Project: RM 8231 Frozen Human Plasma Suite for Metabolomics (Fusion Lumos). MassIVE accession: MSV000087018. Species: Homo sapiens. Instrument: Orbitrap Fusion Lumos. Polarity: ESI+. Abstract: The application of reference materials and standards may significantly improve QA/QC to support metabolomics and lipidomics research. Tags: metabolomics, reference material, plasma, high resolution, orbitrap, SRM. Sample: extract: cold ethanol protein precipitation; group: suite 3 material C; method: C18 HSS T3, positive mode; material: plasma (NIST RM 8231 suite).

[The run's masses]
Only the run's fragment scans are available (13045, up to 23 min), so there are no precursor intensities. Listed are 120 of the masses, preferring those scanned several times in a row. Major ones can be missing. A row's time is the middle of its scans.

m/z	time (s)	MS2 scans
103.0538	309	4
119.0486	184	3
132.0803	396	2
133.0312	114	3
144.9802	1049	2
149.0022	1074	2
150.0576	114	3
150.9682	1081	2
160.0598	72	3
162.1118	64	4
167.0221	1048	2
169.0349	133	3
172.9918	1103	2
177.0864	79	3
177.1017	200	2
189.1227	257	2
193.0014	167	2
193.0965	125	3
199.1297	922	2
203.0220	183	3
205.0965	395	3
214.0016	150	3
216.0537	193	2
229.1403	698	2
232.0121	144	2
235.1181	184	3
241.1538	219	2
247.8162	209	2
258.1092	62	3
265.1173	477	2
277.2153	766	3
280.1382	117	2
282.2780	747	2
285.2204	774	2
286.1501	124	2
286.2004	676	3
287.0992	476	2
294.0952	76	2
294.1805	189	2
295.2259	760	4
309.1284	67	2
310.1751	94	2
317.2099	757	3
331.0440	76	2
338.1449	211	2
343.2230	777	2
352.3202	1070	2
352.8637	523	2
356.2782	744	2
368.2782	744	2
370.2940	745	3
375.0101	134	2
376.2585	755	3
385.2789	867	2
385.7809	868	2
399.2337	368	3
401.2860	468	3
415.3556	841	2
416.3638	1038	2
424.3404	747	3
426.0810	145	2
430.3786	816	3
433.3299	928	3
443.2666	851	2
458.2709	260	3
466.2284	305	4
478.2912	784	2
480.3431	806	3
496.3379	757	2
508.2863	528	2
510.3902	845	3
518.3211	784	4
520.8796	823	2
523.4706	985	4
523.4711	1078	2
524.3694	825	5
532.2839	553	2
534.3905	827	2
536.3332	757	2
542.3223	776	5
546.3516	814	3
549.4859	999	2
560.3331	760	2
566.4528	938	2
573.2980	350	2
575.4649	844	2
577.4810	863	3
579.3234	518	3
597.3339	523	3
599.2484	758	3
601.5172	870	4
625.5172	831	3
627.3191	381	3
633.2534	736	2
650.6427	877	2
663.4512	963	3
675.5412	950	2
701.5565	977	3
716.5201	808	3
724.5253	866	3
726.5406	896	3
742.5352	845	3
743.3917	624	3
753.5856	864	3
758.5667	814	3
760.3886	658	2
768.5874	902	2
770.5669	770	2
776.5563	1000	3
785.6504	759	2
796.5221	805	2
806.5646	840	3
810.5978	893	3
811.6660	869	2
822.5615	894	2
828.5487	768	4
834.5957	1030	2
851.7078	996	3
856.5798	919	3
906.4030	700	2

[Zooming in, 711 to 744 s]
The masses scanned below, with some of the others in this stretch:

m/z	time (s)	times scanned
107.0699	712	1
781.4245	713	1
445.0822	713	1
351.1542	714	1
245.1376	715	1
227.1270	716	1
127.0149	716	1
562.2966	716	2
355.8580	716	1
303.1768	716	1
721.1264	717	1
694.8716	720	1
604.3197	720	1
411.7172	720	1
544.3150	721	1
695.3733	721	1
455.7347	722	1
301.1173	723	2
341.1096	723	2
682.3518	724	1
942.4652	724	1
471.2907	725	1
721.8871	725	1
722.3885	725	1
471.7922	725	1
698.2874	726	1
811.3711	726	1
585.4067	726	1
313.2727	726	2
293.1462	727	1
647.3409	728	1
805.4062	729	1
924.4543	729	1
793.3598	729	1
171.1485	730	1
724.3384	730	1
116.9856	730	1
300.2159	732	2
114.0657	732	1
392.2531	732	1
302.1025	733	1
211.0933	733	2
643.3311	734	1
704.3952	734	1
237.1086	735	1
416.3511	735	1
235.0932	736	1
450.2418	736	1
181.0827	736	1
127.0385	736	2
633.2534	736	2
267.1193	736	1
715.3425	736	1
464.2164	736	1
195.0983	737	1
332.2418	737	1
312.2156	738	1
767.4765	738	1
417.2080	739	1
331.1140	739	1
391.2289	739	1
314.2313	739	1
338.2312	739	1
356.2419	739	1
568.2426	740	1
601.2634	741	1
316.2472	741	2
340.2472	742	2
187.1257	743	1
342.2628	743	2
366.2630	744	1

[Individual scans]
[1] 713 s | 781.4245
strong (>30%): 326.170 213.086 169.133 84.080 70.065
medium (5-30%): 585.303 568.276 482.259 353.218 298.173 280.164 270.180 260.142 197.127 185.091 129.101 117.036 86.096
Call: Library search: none. No formula scored well. By mass alone: 169.133 C9H17N2O+, 129.101 C6H13N2O+, 86.096 C5H12N+, 84.080 C5H10N+, 70.065 C4H8N+.

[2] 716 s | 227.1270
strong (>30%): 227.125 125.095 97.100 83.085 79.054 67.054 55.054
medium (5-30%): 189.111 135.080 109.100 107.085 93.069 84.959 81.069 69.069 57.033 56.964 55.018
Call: Likely formula C12H18O4 ([M+H]+, ion C12H19O4+).
Ranked candidates for C12H18O4 [M+H]+: C#CCOC(=O)CCCCCCCC(=O)O (in silico) 0.15 | something else 0.85
Peak formulas, by exact mass: 55.018 C3H3O+ | 55.054 C4H7+ | 57.033 C3H5O+ | 67.054 C5H7+ | 69.069 C5H9+ | 79.054 C6H7+ | 81.069 C6H9+ | 83.085 C6H11+ | 93.069 C7H9+ | 97.100 C7H13+ | 107.085 C8H11+ | 109.100 C8H13+ | 125.095 C8H13O+ | 135.080 C9H11O+ (C3H8O3 lost) | 189.111 C9H17O4+ (C3H2 lost) | 227.125 C12H19O4+ precursor

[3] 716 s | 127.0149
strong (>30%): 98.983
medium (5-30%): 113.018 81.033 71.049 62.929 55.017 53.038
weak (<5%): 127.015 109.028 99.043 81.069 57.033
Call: [M+H]+ of C2H7O4P, probably Ethyl dihydrogen phosphate, CCOP(=O)(O)O. Class: Organic phosphoric acids and derivatives.
Ranked candidates for C2H7O4P [M+H]+: Ethyl dihydrogen phosphate, CCOP(=O)(O)O 0.71 | CCOO[PH](=O)O (in silico) 0.03 | something else 0.26
Peak formulas, by exact mass: 98.983 H4O4P+ (C2H4 lost) | 127.015 C2H8O4P+ precursor

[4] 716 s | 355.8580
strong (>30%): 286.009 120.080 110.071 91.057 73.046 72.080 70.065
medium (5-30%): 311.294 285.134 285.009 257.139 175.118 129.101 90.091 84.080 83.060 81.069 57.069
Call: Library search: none. No formula scored well. By mass alone: 129.101 C6H13N2O+, 120.080 C8H10N+, 110.071 C5H8N3+, 90.091 C4H12NO+, 84.080 C5H10N+, 83.060 C4H7N2+, 81.069 C6H9+, 72.080 C4H10N+, 70.065 C4H8N+, 57.069 C4H9+.

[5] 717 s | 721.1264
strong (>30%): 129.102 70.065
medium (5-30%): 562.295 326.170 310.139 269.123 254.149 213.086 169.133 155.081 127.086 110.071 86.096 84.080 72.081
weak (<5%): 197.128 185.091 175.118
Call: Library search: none. No formula scored well. By mass alone: 155.081 C7H11N2O2+, 129.102 C6H13N2O+, 127.086 C6H11N2O+, 110.071 C5H8N3+, 86.096 C5H12N+, 84.080 C5H10N+, 72.081 C4H10N+, 70.065 C4H8N+.

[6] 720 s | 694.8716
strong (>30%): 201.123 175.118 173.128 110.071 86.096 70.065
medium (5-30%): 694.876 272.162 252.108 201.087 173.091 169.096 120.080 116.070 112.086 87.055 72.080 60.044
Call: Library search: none. No formula scored well. By mass alone: 173.128 C8H17N2O2+, 173.091 C7H13N2O3+, 169.096 C8H13N2O2+, 120.080 C8H10N+, 116.070 C5H10NO2+, 112.086 C5H10N3+, 110.071 C5H8N3+, 87.055 C3H7N2O+, 86.096 C5H12N+, 72.080 C4H10N+, 70.065 C4H8N+, 60.044 C2H6NO+.

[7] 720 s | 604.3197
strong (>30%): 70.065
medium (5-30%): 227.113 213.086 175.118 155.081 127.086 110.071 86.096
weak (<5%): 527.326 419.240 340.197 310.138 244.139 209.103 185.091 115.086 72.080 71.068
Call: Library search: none. No formula scored well. By mass alone: 155.081 C7H11N2O2+, 127.086 C6H11N2O+, 110.071 C5H8N3+, 86.096 C5H12N+, 70.065 C4H8N+.

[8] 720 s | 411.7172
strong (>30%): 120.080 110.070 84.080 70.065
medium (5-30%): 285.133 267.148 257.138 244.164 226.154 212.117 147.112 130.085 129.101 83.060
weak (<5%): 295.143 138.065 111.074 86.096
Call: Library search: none. No formula scored well. By mass alone: 147.112 C6H15N2O2+, 130.085 C6H12NO2+, 129.101 C6H13N2O+, 120.080 C8H10N+, 110.070 C5H8N3+, 84.080 C5H10N+, 83.060 C4H7N2+, 70.065 C4H8N+.

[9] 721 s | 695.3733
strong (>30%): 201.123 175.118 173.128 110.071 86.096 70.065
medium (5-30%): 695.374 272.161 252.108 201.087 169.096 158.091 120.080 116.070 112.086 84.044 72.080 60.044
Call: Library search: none. No formula scored well. By mass alone: 169.096 C8H13N2O2+, 158.091 C6H12N3O2+, 120.080 C8H10N+, 116.070 C5H10NO2+, 112.086 C5H10N3+, 110.071 C5H8N3+, 86.096 C5H12N+, 84.044 C4H6NO+, 72.080 C4H10N+, 70.065 C4H8N+, 60.044 C2H6NO+.

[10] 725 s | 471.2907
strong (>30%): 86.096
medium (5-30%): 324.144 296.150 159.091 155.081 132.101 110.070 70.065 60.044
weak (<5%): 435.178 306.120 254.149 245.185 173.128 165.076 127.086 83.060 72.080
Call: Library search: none. Formula candidates: C21H39N6O6+ 0.12. By mass alone: 159.091 C10H11N2+, 155.081 C7H11N2O2+, 132.101 C6H14NO2+, 110.070 C5H8N3+, 86.096 C5H12N+, 70.065 C4H8N+, 60.044 C2H6NO+.

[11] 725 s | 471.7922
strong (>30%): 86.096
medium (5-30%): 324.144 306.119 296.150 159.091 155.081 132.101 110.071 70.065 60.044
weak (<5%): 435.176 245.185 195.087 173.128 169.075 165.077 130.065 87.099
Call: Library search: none. No formula scored well. By mass alone: 159.091 C10H11N2+, 155.081 C7H11N2O2+, 132.101 C6H14NO2+, 110.071 C5H8N3+, 86.096 C5H12N+, 70.065 C4H8N+, 60.044 C2H6NO+.

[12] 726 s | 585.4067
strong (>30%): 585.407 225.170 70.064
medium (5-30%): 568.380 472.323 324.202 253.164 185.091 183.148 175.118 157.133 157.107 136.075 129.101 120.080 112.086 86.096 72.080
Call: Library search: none. No formula scored well. By mass alone: 157.133 C8H17N2O+, 157.107 C6H13N4O+, 136.075 C8H10NO+, 129.101 C6H13N2O+, 120.080 C8H10N+, 112.086 C5H10N3+, 86.096 C5H12N+, 72.080 C4H10N+, 70.064 C4H8N+.

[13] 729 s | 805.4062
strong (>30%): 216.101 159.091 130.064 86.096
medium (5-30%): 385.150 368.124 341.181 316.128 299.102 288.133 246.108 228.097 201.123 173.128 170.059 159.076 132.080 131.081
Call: Tentatively CC(C)CC(NC(=O)C(C)NC(=O)C(CO)NC(=O)C(CC(C)C)NC(=O)C(Cc1c[nH]c2ccccc12)NC(=O)C(CCC(=O)O)NC(=O)C(N)CO)C(=O)O or a related isomer (C37H56N8O12, [M+H]+). Class: Polypeptides.
Peak formulas, by exact mass: 86.096 C5H12N+ | 130.064 C9H8N+ | 131.081 C5H11N2O2+ | 132.080 C9H10N+ | 159.076 C6H11N2O3+ | 159.091 C10H11N2+ | 170.059 C11H8NO+ | 173.128 C8H17N2O2+ | 201.123 C9H17N2O3+ | 216.101 C13H14NO2+ | 288.133 C15H18N3O3+ | 299.102 C17H11N6+ | 316.128 C17H14N7+ | 341.181 C16H21N8O+ | 368.124 C7H22N5O12+ | 385.150 C20H17N8O+

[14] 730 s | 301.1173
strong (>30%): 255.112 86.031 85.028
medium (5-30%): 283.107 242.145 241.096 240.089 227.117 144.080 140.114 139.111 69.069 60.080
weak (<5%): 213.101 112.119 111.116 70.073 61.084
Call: Likely formula C16H16N2O4 ([M+H]+, ion C16H17N2O4+).
Peak formulas, by exact mass: 60.080 C3H10N+ | 69.069 C5H9+ | 85.028 C4H5O2+ | 144.080 C10H10N+ | 227.117 C14H15N2O+ (C2H2O3 lost) | 241.096 C14H13N2O2+ (C2H4O2 lost) | 255.112 C15H15N2O2+ (CH2O2 lost)

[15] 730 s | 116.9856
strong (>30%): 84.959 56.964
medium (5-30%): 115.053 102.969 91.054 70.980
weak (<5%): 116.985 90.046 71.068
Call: Reads as inorganic or metal-containing ion.

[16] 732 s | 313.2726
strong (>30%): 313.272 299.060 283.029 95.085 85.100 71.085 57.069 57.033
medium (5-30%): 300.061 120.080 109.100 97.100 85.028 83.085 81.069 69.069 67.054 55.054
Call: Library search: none. No formula scored well. By mass alone: 109.100 C8H13+, 97.100 C7H13+, 95.085 C7H11+, 85.100 C6H13+, 85.028 C4H5O2+, 83.085 C6H11+, 81.069 C6H9+, 71.085 C5H11+, 69.069 C5H9+, 67.054 C5H7+, 57.069 C4H9+, 57.033 C3H5O+, 55.054 C4H7+.

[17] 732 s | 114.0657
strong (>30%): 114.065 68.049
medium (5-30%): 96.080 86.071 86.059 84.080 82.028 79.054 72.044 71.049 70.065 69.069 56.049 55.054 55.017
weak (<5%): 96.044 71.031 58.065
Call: Likely formula C4H7N3O ([M+H]+, ion C4H8N3O+).

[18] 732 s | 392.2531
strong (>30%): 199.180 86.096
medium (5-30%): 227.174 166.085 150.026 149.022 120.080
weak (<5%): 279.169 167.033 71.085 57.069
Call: Tentatively Leu-Leu-Phe, CC(C)CC(N)C(=O)NC(CC(C)C)C(=O)NC(Cc1ccccc1)C(=O)O or a related isomer (C21H33N3O4, [M+H]+). Class: Polypeptides.
Ranked candidates for C21H33N3O4 [M+H]+: Leu-Leu-Phe, CC(C)CC(N)C(=O)NC(CC(C)C)C(=O)NC(Cc1ccccc1)C(=O)O 0.23 | Leu-Ile-Phe, CCC(C)C(NC(=O)C(N)CC(C)C)C(=O)NC(Cc1ccccc1)C(=O)O 0.10 | Ile-Leu-Phe, CCC(C)C(N)C(=O)NC(CC(C)C)C(=O)NC(Cc1ccccc1)C(=O)O 0.06 | Ile-Ile-Phe, CCC(C)C(N)C(=O)NC(C(=O)NC(Cc1ccccc1)C(=O)O)C(C)CC 0.06 | something else 0.55
Peak formulas, by exact mass: 57.069 C4H9+ | 86.096 C5H12N+ | 120.080 C8H10N+ | 149.022 C8H5O3+ | 166.085 C9H12NO2+ | 199.180 C11H23N2O+ | 227.174 C12H23N2O2+

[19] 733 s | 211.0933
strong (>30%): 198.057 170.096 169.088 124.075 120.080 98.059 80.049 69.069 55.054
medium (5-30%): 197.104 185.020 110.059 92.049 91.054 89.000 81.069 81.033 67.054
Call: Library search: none. No formula scored well. By mass alone: 120.080 C8H10N+, 92.049 C6H6N+, 81.069 C6H9+, 80.049 C5H6N+, 69.069 C5H9+, 67.054 C5H7+, 55.054 C4H7+.

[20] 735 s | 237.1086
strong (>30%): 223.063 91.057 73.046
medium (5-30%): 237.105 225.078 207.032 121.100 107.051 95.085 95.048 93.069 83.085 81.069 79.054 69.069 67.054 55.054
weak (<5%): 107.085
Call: Reads as siloxane background ion.

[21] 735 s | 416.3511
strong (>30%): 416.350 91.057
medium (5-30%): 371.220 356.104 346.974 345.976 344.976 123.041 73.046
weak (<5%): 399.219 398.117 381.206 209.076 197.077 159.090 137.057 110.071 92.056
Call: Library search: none. No formula scored well. By mass alone: 159.090 C10H11N2+, 110.071 C5H8N3+.

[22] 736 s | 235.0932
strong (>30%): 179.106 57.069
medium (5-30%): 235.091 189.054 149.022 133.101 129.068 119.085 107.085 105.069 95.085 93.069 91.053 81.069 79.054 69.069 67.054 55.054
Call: Ion formula probably C11H16NaO4+.
Peak formulas, by exact mass: 55.054 C4H7+ | 57.069 C4H9+ | 67.054 C5H7+ | 69.069 C5H9+ | 79.054 C6H7+ | 81.069 C6H9+ | 91.053 C7H7+ | 93.069 C7H9+ | 95.085 C7H11+ | 105.069 C8H9+ | 107.085 C8H11+ | 119.085 C9H11+ | 129.068 C10H9+ | 133.101 C10H13+ | 235.091 C11H16NaO4+ precursor

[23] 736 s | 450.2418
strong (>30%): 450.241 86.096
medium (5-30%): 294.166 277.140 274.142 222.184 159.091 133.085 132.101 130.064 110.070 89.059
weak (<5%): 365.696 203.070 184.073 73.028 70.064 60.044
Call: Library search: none. No formula scored well. By mass alone: 159.091 C10H11N2+, 133.085 C6H13O3+, 132.101 C6H14NO2+, 130.064 C9H8N+, 110.070 C5H8N3+, 89.059 C4H9O2+, 86.096 C5H12N+, 60.044 C2H6NO+.

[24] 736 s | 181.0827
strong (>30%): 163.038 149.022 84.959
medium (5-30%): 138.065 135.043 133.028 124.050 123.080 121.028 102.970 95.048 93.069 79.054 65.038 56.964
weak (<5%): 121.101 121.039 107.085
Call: Ion formula probably C8H14NaO3+. This spectrum alone may not be enough to confirm it. Much of the strong signal is not assigned to this ion.

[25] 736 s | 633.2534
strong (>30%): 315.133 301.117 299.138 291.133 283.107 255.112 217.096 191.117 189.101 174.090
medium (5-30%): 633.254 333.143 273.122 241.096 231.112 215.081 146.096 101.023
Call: Ion formula probably C33H37N4O9+. This spectrum alone may not be enough to confirm it.
Peak formulas, by exact mass: 101.023 C4H5O3+ | 146.096 C10H12N+ | 174.090 C11H12NO+ | 189.101 C11H13N2O+ | 191.117 C11H15N2O+ | 215.081 C12H11N2O2+ | 217.096 C12H13N2O2+ | 231.112 C13H15N2O2+ | 241.096 C14H13N2O2+ | 255.112 C15H15N2O2+ | 273.122 C15H17N2O3+ | 283.107 C16H15N2O3+ | 291.133 C15H19N2O4+ | 301.117 C16H17N2O4+ | 633.254 C33H37N4O9+ precursor

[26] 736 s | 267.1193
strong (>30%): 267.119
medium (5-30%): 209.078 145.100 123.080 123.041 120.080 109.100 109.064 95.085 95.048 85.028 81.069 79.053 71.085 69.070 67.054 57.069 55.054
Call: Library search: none. Formula candidates: C18H19S+ 0.28; C12H20NaO5+ 0.12. By mass alone: 123.080 C8H11O+, 120.080 C8H10N+, 109.100 C8H13+, 109.064 C7H9O+, 95.085 C7H11+, 95.048 C6H7O+, 85.028 C4H5O2+, 81.069 C6H9+, 79.053 C6H7+, 71.085 C5H11+, 69.070 C5H9+, 67.054 C5H7+, 57.069 C4H9+, 55.054 C4H7+.

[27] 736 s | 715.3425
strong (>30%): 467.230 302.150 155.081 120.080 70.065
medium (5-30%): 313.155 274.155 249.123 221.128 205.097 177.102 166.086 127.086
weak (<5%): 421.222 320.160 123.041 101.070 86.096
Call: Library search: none. No formula scored well. By mass alone: 155.081 C7H11N2O2+, 127.086 C6H11N2O+, 120.080 C8H10N+, 70.065 C4H8N+.

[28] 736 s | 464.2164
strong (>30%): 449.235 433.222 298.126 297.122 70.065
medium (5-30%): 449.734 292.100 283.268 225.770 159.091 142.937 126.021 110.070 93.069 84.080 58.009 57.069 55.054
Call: The ion is C26H30N3O5+. A better scan would help confirm this.

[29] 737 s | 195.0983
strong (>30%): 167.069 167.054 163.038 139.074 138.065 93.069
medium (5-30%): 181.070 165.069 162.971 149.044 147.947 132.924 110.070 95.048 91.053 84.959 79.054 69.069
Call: Ion formula probably C9H16NaO3+. Possibly formed in the source.

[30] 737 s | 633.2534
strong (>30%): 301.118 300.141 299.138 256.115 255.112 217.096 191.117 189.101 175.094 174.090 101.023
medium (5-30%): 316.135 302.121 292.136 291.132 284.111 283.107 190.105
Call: Ion formula probably C33H37N4O9+. This spectrum alone may not be enough to confirm it.
Peak formulas, by exact mass: 101.023 C4H5O3+ | 174.090 C11H12NO+ | 189.101 C11H13N2O+ | 191.117 C11H15N2O+ | 217.096 C12H13N2O2+ | 255.112 C15H15N2O2+ | 256.115 C10H16N4O4+• | 284.111 C13H18NO6+ | 291.132 C15H19N2O4+ | 300.141 C14H22NO6+ | 302.121 C13H20NO7+ | 316.135 C12H20N4O6+•

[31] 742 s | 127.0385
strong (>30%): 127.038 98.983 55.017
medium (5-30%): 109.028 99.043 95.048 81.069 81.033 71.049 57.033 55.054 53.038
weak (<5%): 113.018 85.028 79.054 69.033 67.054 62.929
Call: The ion is C6H7O3+.
Peak formulas, by exact mass: 53.038 C4H5+ (C2H2O3 lost) | 55.017 C3H3O+ (C3H4O2 lost) | 55.054 C4H7+ (C2O3 lost) | 57.033 C3H5O+ (C3H2O2 lost) | 69.033 C4H5O+ (C2H2O2 lost) | 71.049 C4H7O+ (C2O2 lost) | 81.033 C5H5O+ (CH2O2 lost) | 85.028 C4H5O2+ (C2H2O lost) | 99.043 C5H7O2+ (CO lost) | 109.028 C6H5O2+ (H2O lost) | 127.038 C6H7O3+ precursor

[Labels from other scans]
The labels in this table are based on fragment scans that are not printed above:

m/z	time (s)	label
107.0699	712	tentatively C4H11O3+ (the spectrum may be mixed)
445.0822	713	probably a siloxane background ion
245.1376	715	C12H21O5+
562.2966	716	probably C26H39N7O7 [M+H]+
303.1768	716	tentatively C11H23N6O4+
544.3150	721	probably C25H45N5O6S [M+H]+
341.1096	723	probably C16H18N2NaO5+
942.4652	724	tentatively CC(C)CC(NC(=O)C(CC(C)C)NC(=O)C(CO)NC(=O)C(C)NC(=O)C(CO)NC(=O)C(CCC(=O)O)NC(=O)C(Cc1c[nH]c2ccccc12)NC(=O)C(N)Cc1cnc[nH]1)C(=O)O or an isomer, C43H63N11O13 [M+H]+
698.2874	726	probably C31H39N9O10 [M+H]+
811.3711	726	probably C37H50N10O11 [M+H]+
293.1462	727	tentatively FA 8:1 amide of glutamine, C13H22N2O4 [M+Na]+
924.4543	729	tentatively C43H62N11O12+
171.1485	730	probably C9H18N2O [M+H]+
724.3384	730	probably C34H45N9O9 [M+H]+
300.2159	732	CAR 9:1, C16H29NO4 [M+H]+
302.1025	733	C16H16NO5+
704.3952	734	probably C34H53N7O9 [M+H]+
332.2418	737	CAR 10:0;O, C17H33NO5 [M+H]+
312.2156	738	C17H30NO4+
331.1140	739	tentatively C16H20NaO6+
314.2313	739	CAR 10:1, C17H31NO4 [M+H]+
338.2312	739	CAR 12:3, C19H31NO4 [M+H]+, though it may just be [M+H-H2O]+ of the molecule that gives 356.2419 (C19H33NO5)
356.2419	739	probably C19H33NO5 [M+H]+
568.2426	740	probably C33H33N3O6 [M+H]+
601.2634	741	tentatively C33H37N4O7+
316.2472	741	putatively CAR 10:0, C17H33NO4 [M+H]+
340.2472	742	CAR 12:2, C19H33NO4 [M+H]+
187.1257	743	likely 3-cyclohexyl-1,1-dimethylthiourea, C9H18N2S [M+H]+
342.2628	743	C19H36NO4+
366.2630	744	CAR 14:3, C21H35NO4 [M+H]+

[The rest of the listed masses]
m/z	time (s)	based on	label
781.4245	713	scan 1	unlabelled
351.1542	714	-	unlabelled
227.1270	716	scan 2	probably C12H18O4 [M+H]+
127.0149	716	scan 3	likely Ethyl dihydrogen phosphate, C2H7O4P [M+H]+
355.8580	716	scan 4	unlabelled
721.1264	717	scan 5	unlabelled
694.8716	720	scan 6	unlabelled
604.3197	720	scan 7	unlabelled
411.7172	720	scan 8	unlabelled
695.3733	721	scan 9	unlabelled
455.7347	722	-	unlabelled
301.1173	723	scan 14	probably C16H16N2O4 [M+H]+
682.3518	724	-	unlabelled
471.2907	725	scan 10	unlabelled
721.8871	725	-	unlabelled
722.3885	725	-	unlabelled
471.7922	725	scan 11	unlabelled
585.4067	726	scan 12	unlabelled
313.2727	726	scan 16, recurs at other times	unlabelled (perhaps background, or a peak's tail)
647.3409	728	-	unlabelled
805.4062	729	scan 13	tentatively CC(C)CC(NC(=O)C(C)NC(=O)C(CO)NC(=O)C(CC(C)C)NC(=O)C(Cc1c[nH]c2ccccc12)NC(=O)C(CCC(=O)O)NC(=O)C(N)CO)C(=O)O or an isomer, C37H56N8O12 [M+H]+
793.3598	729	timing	probably [M+H-H2O]+ of the molecule that gives 811.3711 (C37H50N10O11)
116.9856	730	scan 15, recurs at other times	probably an inorganic or metal-containing ion (perhaps background, or a peak's tail)
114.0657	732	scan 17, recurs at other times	probably C4H7N3O [M+H]+ (perhaps background, or a peak's tail)
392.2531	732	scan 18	tentatively Leu-Leu-Phe or an isomer, C21H33N3O4 [M+H]+
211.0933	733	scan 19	unlabelled
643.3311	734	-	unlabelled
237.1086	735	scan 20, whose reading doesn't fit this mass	unlabelled
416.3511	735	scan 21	unlabelled
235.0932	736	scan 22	tentatively C11H16NaO4+
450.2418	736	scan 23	unlabelled
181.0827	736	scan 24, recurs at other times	tentatively C8H14NaO3+ (the spectrum may be mixed) (perhaps background, or a peak's tail)
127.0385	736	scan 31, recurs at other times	C6H7O3+ (perhaps background, or a peak's tail)
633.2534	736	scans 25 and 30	tentatively C33H37N4O9+
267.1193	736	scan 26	unlabelled
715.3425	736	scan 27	unlabelled
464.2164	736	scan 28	probably C26H30N3O5+
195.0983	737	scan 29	tentatively C9H16NaO3+
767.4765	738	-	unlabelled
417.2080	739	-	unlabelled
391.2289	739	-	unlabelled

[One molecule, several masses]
- At 726 s, 2 masses probably come from one molecule, C37H50N10O11: 811.3711 [M+H]+ and 793.3598 [M+H-H2O]+.